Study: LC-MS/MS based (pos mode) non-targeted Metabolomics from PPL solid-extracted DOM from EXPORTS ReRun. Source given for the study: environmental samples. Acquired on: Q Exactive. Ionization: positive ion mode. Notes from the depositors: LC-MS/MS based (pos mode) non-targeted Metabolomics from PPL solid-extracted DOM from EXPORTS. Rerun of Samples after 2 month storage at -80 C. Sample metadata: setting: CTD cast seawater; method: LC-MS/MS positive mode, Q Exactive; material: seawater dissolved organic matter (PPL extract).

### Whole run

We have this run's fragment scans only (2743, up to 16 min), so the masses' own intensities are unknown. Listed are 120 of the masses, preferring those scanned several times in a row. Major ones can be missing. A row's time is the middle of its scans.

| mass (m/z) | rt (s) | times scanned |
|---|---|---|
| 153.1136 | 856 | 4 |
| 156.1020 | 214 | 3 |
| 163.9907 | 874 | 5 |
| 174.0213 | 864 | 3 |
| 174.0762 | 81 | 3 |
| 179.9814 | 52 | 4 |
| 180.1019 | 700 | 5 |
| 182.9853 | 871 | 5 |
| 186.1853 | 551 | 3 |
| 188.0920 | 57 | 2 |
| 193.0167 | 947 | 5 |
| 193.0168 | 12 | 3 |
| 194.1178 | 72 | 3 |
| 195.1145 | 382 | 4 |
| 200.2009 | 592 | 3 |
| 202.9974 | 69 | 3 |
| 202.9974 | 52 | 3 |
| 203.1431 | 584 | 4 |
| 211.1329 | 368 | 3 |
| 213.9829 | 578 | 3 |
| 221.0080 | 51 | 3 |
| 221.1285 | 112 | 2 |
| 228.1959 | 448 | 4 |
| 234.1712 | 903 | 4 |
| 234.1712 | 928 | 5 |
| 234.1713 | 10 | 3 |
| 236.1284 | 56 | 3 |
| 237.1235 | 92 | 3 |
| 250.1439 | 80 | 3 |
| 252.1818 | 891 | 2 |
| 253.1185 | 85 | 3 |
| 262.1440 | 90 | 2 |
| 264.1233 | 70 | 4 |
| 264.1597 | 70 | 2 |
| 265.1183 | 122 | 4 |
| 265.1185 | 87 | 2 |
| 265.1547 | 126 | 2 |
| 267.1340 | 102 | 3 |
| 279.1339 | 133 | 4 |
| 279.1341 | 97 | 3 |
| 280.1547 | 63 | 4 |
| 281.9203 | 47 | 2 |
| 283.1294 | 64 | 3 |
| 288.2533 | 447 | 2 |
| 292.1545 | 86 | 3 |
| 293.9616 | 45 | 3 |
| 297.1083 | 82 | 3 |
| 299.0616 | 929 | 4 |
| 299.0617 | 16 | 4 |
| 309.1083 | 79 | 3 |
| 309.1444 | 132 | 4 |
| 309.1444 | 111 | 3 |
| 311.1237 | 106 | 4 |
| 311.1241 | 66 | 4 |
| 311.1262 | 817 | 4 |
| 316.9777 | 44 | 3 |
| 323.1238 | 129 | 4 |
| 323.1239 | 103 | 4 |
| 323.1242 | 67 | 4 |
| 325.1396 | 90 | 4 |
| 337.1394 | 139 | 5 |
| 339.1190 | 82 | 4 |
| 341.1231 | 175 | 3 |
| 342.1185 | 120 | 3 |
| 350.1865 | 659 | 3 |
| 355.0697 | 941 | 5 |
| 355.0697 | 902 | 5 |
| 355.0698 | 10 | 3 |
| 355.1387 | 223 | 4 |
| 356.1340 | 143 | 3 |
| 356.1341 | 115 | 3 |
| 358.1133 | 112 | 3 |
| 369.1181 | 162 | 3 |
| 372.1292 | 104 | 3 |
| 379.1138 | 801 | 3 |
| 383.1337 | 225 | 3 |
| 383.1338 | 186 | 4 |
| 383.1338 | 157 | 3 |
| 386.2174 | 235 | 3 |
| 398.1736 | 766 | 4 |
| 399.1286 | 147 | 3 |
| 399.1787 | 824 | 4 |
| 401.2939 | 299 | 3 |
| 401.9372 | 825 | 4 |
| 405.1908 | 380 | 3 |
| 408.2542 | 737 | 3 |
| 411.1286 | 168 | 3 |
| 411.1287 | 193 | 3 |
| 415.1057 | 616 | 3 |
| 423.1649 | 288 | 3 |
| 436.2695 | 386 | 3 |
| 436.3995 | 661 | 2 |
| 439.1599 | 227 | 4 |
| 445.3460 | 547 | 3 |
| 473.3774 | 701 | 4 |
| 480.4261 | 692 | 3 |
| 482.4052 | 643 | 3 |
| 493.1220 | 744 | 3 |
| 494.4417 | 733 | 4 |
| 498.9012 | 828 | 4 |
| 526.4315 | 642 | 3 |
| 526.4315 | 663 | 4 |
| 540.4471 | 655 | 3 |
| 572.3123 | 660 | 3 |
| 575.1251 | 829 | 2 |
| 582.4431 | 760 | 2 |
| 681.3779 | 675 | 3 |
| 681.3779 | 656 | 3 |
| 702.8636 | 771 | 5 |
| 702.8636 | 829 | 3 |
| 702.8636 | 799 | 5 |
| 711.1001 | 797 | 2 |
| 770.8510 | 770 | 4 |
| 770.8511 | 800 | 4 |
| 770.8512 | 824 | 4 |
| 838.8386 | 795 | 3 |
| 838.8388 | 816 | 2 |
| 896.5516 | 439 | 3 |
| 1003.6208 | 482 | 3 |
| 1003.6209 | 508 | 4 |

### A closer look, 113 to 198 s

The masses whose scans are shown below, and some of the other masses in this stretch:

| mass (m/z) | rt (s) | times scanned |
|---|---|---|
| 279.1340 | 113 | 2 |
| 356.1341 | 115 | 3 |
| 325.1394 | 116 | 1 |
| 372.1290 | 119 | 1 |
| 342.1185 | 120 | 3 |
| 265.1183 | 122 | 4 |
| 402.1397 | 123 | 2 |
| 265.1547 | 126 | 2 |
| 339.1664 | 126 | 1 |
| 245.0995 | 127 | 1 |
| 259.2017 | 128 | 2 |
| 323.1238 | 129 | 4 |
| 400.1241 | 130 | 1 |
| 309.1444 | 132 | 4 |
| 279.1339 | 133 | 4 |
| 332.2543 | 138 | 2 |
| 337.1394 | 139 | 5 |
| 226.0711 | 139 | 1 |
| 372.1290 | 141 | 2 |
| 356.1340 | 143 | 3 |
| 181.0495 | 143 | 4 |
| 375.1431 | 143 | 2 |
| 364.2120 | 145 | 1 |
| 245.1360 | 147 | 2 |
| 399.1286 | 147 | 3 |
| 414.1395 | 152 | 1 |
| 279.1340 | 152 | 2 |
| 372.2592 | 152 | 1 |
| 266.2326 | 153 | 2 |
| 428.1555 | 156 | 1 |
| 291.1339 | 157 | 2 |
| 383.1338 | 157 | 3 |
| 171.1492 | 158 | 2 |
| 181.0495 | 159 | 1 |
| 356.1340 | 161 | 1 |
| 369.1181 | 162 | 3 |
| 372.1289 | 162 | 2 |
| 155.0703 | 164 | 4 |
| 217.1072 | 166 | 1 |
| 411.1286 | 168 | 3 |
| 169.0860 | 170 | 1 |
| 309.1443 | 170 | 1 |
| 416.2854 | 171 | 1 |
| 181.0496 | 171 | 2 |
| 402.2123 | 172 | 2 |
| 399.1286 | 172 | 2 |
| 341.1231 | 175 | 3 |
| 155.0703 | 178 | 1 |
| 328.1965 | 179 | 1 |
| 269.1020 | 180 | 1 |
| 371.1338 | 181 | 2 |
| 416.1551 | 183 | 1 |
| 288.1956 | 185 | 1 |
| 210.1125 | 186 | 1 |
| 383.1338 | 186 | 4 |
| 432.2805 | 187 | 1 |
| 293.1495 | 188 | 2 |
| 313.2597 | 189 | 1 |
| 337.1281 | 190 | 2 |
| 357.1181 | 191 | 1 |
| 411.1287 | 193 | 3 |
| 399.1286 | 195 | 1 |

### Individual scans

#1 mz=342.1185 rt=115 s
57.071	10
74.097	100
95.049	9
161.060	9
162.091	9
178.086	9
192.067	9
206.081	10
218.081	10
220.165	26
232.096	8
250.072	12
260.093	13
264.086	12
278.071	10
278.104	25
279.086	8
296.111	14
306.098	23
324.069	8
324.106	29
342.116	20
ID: Ion formula probably C15H20NO8+.
Possible structures for C15H19NO8 [M+H]+ (probability): O=C(O)CCCC(NC(Cc1ccc(O)c(O)c1)C(=O)O)C(=O)O 0.20; CC1=C(CC(C(=O)O)C(=O)O)CC(CC(C(=O)O)C(=O)O)=C(C)N1 0.05; not listed 0.75
Peak formulas, by exact mass: 57.071 = C4H9+; 74.097 = C4H12N+; 95.049 = C6H7O+; 161.060 = C10H9O2+; 178.086 = C10H12NO2+; 192.067 = C10H10NO3+; 206.081 = C11H12NO3+; 218.081 = C12H12NO3+; 250.072 = C12H12NO5+; 260.093 = C14H14NO4+; 278.104 = C14H16NO5+; 279.086 = C14H15O6+; 306.098 = C15H16NO6+; 342.116 = precursor

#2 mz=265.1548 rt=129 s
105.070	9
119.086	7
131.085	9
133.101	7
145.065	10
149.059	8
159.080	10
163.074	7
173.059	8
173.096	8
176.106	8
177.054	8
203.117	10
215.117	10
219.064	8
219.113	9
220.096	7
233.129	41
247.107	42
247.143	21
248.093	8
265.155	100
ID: The ion is C14H21N2O3+. A better scan would help confirm this.
Peak formulas, by exact mass: 105.070 = C8H9+; 119.086 = C9H11+; 131.085 = C10H11+; 133.101 = C10H13+; 145.065 = C10H9O+; 149.059 = C9H9O2+; 159.080 = C11H11O+; 173.059 = C11H9O2+; 173.096 = C12H13O+; 176.106 = C11H14NO+; 177.054 = C10H9O3+; 219.113 = C12H15N2O2+; 233.129 = C13H17N2O2+; 265.155 = precursor

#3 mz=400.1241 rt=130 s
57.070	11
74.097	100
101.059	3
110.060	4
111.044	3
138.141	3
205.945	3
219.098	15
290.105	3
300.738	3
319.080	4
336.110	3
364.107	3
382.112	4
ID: Fragments with one fitting formula: 74.097 C4H12N+, 57.070 C4H9+.

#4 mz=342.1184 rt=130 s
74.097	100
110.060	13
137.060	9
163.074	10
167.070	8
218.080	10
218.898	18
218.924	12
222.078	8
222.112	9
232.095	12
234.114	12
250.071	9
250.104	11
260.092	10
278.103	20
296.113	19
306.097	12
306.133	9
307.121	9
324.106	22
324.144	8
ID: C15H20NO8+; most likely C15H19NO8 as [M+H]+. No structure assigned.
Peak formulas, by exact mass: 74.097 = C4H12N+; 110.060 = C6H8NO+; 137.060 = C8H9O2+; 167.070 = C9H11O3+; 222.078 = C11H12NO4+; 234.114 = C13H16NO3+; 260.092 = C14H14NO4+; 278.103 = C14H16NO5+; 296.113 = C14H18NO6+

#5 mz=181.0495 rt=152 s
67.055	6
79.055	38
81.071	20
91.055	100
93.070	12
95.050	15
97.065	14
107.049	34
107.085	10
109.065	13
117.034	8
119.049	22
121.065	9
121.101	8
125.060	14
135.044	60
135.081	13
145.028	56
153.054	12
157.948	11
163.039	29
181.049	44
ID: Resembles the [M+H]+ spectrum of Hydroxyphenyllactic acid (O=C(O)C(O)Cc1ccc(O)cc1, m/z 183.0652); the precursor differs by -H2. Ion C9H9O4+, neutral C9H8O4. The link is tentative.
Peak formulas, by exact mass: 67.055 = C5H7+; 79.055 = C6H7+; 81.071 = C6H9+; 91.055 = C7H7+; 93.070 = C7H9+; 95.050 = C6H7O+; 97.065 = C6H9O+; 107.049 = C7H7O+; 109.065 = C7H9O+; 117.034 = C8H5O+; 119.049 = C8H7O+; 135.044 = C8H7O2+; 145.028 = C9H5O2+; 163.039 = C9H7O3+; 181.049 = precursor

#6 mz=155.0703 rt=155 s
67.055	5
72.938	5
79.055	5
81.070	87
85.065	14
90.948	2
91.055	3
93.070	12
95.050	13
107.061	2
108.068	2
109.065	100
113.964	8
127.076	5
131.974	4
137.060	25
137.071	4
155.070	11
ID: The ion is C8H11O3+.
Peak formulas, by exact mass: 67.055 = C5H7+; 79.055 = C6H7+; 81.070 = C6H9+; 85.065 = C5H9O+; 93.070 = C7H9+; 95.050 = C6H7O+; 109.065 = C7H9O+; 127.076 = C7H11O2+; 137.060 = C8H9O2+; 155.070 = precursor

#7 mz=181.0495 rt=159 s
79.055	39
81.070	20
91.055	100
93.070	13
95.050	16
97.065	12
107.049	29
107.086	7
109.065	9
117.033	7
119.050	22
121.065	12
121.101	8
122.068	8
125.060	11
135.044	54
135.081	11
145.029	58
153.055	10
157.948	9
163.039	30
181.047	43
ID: The ion is C9H9O4+.
Peak formulas, by exact mass: 79.055 = C6H7+; 81.070 = C6H9+; 91.055 = C7H7+; 93.070 = C7H9+; 95.050 = C6H7O+; 97.065 = C6H9O+; 107.049 = C7H7O+; 109.065 = C7H9O+; 117.033 = C8H5O+; 119.050 = C8H7O+; 125.060 = C7H9O2+; 135.044 = C8H7O2+; 145.029 = C9H5O2+; 153.055 = C8H9O3+; 163.039 = C9H7O3+

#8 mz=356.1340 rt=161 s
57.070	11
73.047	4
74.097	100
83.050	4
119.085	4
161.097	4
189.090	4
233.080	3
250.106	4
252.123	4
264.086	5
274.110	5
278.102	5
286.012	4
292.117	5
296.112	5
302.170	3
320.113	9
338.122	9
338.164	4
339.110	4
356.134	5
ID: The ion is C16H22NO8+.
Peak formulas, by exact mass: 57.070 = C4H9+; 74.097 = C4H12N+; 83.050 = C5H7O+; 119.085 = C9H11+; 252.123 = C13H18NO4+; 264.086 = C13H14NO5+; 320.113 = C16H18NO6+; 356.134 = precursor

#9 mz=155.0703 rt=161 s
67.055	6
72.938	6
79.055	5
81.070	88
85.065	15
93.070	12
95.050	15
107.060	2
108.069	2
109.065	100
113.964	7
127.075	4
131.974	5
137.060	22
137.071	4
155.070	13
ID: The ion is C8H11O3+.
Peak formulas, by exact mass: 67.055 = C5H7+; 79.055 = C6H7+; 81.070 = C6H9+; 85.065 = C5H9O+; 93.070 = C7H9+; 95.050 = C6H7O+; 109.065 = C7H9O+; 137.060 = C8H9O2+; 155.070 = precursor

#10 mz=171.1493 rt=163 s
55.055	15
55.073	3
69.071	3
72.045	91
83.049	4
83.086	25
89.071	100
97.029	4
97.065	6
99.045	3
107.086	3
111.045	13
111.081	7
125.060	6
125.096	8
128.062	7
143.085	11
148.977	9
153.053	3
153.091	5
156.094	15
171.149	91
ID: C9H19N2O+; most likely C9H18N2O as [M+H]+. No structure assigned.
Possible structures for C9H18N2O [M+H]+ (probability): 3-Cyclohexyl-1,1-dimethylurea, CN(C)C(=O)NC1CCCCC1 0.43; not listed 0.57
Peak formulas, by exact mass: 55.055 = C4H7+; 72.045 = C3H6NO+; 83.049 = C5H7O+; 83.086 = C6H11+; 89.071 = C3H9N2O+; 97.065 = C6H9O+; 111.081 = C7H11O+; 125.096 = C8H13O+; 171.149 = precursor

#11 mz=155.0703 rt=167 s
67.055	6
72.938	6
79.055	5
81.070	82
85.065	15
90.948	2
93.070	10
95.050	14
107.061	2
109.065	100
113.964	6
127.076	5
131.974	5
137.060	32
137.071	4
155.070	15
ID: The ion is C8H11O3+. May be an in-source fragment.
Peak formulas, by exact mass: 67.055 = C5H7+; 79.055 = C6H7+; 81.070 = C6H9+; 85.065 = C5H9O+; 93.070 = C7H9+; 95.050 = C6H7O+; 109.065 = C7H9O+; 127.076 = C7H11O2+; 137.060 = C8H9O2+; 155.070 = precursor

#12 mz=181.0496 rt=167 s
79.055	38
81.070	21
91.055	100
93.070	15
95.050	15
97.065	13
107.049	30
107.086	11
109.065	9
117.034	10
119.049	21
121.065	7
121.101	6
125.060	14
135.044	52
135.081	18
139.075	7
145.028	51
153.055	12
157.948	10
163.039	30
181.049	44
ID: The ion is C9H9O4+.
Peak formulas, by exact mass: 79.055 = C6H7+; 81.070 = C6H9+; 91.055 = C7H7+; 93.070 = C7H9+; 95.050 = C6H7O+; 97.065 = C6H9O+; 107.049 = C7H7O+; 109.065 = C7H9O+; 117.034 = C8H5O+; 119.049 = C8H7O+; 125.060 = C7H9O2+; 135.044 = C8H7O2+; 145.028 = C9H5O2+; 153.055 = C8H9O3+; 163.039 = C9H7O3+; 181.049 = precursor

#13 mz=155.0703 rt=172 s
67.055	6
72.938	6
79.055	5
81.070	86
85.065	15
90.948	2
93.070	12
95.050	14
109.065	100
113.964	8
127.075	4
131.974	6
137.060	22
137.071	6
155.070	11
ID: The ion is C8H11O3+.
Peak formulas, by exact mass: 67.055 = C5H7+; 79.055 = C6H7+; 81.070 = C6H9+; 85.065 = C5H9O+; 93.070 = C7H9+; 95.050 = C6H7O+; 109.065 = C7H9O+; 127.075 = C7H11O2+; 137.060 = C8H9O2+; 155.070 = precursor

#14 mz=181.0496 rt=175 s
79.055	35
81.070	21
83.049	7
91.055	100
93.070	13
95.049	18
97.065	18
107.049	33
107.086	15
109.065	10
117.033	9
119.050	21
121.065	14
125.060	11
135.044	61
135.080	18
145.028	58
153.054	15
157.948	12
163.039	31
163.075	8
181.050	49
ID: Level 3: related to the [M+H]+ ion of Hydroxyphenyllactic acid, O=C(O)C(O)Cc1ccc(O)cc1, with -H2 (-2.0157 Da). Formula C9H8O4, [M+H]+. The link is tentative.
Peak formulas, by exact mass: 79.055 = C6H7+; 81.070 = C6H9+; 91.055 = C7H7+; 93.070 = C7H9+; 95.049 = C6H7O+; 97.065 = C6H9O+; 107.049 = C7H7O+; 109.065 = C7H9O+; 117.033 = C8H5O+; 119.050 = C8H7O+; 135.044 = C8H7O2+; 145.028 = C9H5O2+; 163.039 = C9H7O3+; 181.050 = precursor

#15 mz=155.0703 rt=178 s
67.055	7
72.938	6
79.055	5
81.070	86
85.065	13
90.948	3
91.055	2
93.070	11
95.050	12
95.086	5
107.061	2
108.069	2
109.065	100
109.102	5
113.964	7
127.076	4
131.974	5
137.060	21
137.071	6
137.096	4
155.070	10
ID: The ion is C8H11O3+.
Peak formulas, by exact mass: 67.055 = C5H7+; 79.055 = C6H7+; 81.070 = C6H9+; 85.065 = C5H9O+; 93.070 = C7H9+; 95.050 = C6H7O+; 109.065 = C7H9O+; 137.060 = C8H9O2+; 155.070 = precursor

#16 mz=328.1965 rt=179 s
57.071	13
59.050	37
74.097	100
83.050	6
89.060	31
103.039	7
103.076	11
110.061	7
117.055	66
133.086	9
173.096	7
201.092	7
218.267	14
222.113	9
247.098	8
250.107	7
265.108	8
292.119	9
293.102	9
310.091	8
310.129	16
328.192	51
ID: Fragments with one fitting formula: 133.086 C6H13O3+, 117.055 C5H9O3+, 110.061 C6H8NO+, 103.076 C5H11O2+, 103.039 C4H7O3+, 89.060 C4H9O2+, 83.050 C5H7O+, 74.097 C4H12N+.

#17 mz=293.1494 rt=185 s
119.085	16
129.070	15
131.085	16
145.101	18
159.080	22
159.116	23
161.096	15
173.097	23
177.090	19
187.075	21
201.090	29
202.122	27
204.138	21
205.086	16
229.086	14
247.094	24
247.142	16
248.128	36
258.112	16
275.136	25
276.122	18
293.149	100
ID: The ion is C15H21N2O4+.
Possible structures for C15H20N2O4 [M+H]+ (probability): Bripiodionen, CC(C)C1OC(=C2C(=O)C(CC(N)=O)N=C2O)C=CC1C 0.16; Epiderstatin, CC1CC(C)C(O)=NC1=CC(=O)CC1CC(=O)N=C(O)C1 0.13; CC1CC(C)C(O)=C(C(=N)CC2CC(=O)NC(=O)C2)C1=O 0.04; not listed 0.67
Peak formulas, by exact mass: 119.085 = C9H11+; 129.070 = C10H9+; 131.085 = C10H11+; 145.101 = C11H13+; 159.080 = C11H11O+; 159.116 = C12H15+; 161.096 = C11H13O+; 173.097 = C12H13O+; 177.090 = C11H13O2+; 187.075 = C12H11O2+; 202.122 = C13H16NO+; 204.138 = C13H18NO+; 205.086 = C12H13O3+; 229.086 = C14H13O3+; 248.128 = C14H18NO3+; 293.149 = precursor

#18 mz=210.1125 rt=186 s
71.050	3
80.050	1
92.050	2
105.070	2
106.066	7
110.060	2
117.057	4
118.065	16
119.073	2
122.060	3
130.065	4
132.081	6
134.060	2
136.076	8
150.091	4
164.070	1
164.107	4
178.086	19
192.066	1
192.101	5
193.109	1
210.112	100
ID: C11H16NO3+; most likely C11H15NO3 as [M+H]+. No structure assigned.
Possible structures for C11H15NO3 [M+H]+ (probability): methyl 5-(1-oxidopyridin-1-ium-3-yl)pentanoate, COC(=O)CCCCc1ccc[n+]([O-])c1 0.30; not listed 0.70
Peak formulas, by exact mass: 71.050 = C4H7O+; 80.050 = C5H6N+; 92.050 = C6H6N+; 105.070 = C8H9+; 106.066 = C7H8N+; 110.060 = C6H8NO+; 117.057 = C8H7N+•; 118.065 = C8H8N+; 122.060 = C7H8NO+; 130.065 = C9H8N+; 132.081 = C9H10N+; 134.060 = C8H8NO+; 136.076 = C8H10NO+; 150.091 = C9H12NO+; 164.070 = C9H10NO2+; 164.107 = C10H14NO+; 178.086 = C10H12NO2+; 210.112 = precursor

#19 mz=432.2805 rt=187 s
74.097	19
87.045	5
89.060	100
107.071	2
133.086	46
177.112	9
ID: [M+NH4]+ of C18H38O10, probably Nonaethylene glycol, OCCOCCOCCOCCOCCOCCOCCOCCOCCO.
Possible structures for C18H38O10 [M+NH4]+ (probability): Nonaethylene glycol, OCCOCCOCCOCCOCCOCCOCCOCCOCCO 0.86; not listed 0.14
Peak formulas, by exact mass: 87.045 = C4H7O2+; 89.060 = C4H9O2+ (*CCOCCO); 133.086 = C6H13O3+ (*CCOCCOCCO); 177.112 = C8H17O4+ (*CCOCCOCCOCCO)

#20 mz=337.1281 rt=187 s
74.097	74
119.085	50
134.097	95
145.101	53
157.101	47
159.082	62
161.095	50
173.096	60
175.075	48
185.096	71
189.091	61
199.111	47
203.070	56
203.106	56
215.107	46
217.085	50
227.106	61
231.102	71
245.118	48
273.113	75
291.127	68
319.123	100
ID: The ion is C17H21O7+.
Peak formulas, by exact mass: 119.085 = C9H11+; 145.101 = C11H13+; 157.101 = C12H13+; 159.082 = C11H11O+; 173.096 = C12H13O+; 185.096 = C13H13O+; 189.091 = C12H13O2+; 199.111 = C14H15O+; 203.106 = C13H15O2+; 215.107 = C14H15O2+; 231.102 = C14H15O3+; 245.118 = C15H17O3+; 273.113 = C16H17O4+

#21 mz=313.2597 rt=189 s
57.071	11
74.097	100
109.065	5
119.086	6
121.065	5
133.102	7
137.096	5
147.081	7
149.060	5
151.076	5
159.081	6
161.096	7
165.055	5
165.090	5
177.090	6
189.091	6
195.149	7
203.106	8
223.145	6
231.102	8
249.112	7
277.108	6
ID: Formula candidates: C16H33N4O2+ 0.16. Fragments with one fitting formula: 119.086 C9H11+, 109.065 C7H9O+, 74.097 C4H12N+.

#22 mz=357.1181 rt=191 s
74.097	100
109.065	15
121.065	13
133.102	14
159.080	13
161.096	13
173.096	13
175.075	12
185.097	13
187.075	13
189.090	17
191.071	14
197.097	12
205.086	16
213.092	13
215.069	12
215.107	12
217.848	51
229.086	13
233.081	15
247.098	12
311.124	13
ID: Fragments with one fitting formula: 133.102 C10H13+, 121.065 C8H9O+, 109.065 C7H9O+, 74.097 C4H12N+.

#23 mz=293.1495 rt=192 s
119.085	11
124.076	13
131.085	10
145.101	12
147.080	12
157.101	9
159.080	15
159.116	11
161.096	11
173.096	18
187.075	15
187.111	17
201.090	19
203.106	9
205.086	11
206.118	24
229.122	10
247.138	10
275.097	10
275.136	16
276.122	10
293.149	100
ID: Ion formula probably C15H21N2O4+.
Peak formulas, by exact mass: 119.085 = C9H11+; 124.076 = C7H10NO+; 131.085 = C10H11+; 145.101 = C11H13+; 147.080 = C10H11O+; 157.101 = C12H13+; 159.080 = C11H11O+; 161.096 = C11H13O+; 187.111 = C13H15O+; 205.086 = C12H13O3+; 206.118 = C12H16NO2+; 293.149 = precursor

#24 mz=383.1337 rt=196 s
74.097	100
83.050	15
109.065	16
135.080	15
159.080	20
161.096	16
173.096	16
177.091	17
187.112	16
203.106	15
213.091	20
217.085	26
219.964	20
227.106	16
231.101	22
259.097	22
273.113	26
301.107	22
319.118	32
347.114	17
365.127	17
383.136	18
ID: C18H23O9+; most likely C18H22O9 as [M+H]+. No structure assigned.
Peak formulas, by exact mass: 83.050 = C5H7O+; 109.065 = C7H9O+; 135.080 = C9H11O+; 159.080 = C11H11O+; 161.096 = C11H13O+; 173.096 = C12H13O+; 177.091 = C11H13O2+; 187.112 = C13H15O+; 213.091 = C14H13O2+; 227.106 = C15H15O2+; 259.097 = C15H15O4+; 273.113 = C16H17O4+; 301.107 = C17H17O5+; 319.118 = C17H19O6+; 347.114 = C18H19O7+; 383.136 = precursor

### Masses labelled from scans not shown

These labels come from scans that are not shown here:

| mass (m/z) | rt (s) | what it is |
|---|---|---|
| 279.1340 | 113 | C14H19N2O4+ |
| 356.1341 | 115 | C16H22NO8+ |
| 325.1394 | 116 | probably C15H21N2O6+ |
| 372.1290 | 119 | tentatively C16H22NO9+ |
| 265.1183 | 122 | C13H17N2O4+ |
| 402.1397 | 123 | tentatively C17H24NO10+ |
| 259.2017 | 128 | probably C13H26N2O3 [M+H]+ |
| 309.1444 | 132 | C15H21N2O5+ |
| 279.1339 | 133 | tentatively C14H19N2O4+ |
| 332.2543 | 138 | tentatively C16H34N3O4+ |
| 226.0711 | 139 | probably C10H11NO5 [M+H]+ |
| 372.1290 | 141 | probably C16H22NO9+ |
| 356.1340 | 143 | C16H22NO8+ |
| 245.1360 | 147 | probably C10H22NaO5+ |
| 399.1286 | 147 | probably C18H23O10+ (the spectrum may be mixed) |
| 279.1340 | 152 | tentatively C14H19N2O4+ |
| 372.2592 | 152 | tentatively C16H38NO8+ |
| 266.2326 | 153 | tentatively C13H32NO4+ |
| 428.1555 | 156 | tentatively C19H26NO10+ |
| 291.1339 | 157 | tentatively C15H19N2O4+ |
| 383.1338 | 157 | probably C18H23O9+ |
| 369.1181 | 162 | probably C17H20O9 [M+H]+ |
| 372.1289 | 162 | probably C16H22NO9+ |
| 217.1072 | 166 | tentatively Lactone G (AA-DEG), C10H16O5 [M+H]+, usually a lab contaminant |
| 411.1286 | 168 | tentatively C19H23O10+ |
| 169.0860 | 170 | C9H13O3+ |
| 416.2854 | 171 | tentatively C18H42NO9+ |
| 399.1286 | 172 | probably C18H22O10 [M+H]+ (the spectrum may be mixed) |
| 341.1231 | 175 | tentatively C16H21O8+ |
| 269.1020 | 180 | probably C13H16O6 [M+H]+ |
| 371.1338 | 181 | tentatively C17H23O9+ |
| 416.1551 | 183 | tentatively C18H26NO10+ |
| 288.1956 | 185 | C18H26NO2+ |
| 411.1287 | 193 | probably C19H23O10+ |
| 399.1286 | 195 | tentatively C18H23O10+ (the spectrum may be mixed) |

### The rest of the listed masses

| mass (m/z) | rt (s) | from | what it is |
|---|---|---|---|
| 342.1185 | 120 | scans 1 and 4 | probably C15H19NO8 [M+H]+ |
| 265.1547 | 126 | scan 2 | probably C14H21N2O3+ |
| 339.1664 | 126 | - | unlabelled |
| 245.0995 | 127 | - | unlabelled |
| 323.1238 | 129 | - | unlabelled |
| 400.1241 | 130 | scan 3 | unlabelled |
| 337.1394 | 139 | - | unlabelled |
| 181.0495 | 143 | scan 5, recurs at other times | probably C9H8O4 [M+H]+ (perhaps background, or a peak's tail) |
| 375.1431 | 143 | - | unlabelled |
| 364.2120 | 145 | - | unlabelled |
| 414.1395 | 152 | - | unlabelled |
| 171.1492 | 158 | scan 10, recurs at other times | probably C9H18N2O [M+H]+ (perhaps background, or a peak's tail) |
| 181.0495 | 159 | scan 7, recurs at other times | C9H9O4+ (perhaps background, or a peak's tail) |
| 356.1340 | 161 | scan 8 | C16H22NO8+ |
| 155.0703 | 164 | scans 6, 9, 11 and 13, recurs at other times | C8H11O3+ (perhaps background, or a peak's tail) |
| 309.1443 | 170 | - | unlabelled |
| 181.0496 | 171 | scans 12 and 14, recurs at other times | probably C9H8O4 [M+H]+ (perhaps background, or a peak's tail) |
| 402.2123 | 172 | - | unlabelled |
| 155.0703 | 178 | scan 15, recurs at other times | C8H11O3+ (perhaps background, or a peak's tail) |
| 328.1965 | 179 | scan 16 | unlabelled |
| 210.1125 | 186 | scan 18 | probably C11H15NO3 [M+H]+ |
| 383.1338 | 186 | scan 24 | probably C18H22O9 [M+H]+ |
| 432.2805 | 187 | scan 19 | likely Nonaethylene glycol, C18H38O10 [M+NH4]+, usually a lab contaminant |
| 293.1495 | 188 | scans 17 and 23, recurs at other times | C15H21N2O4+ (perhaps background, or a peak's tail) |
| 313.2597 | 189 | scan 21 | unlabelled |
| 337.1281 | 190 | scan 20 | C17H21O7+ |
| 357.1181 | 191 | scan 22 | unlabelled |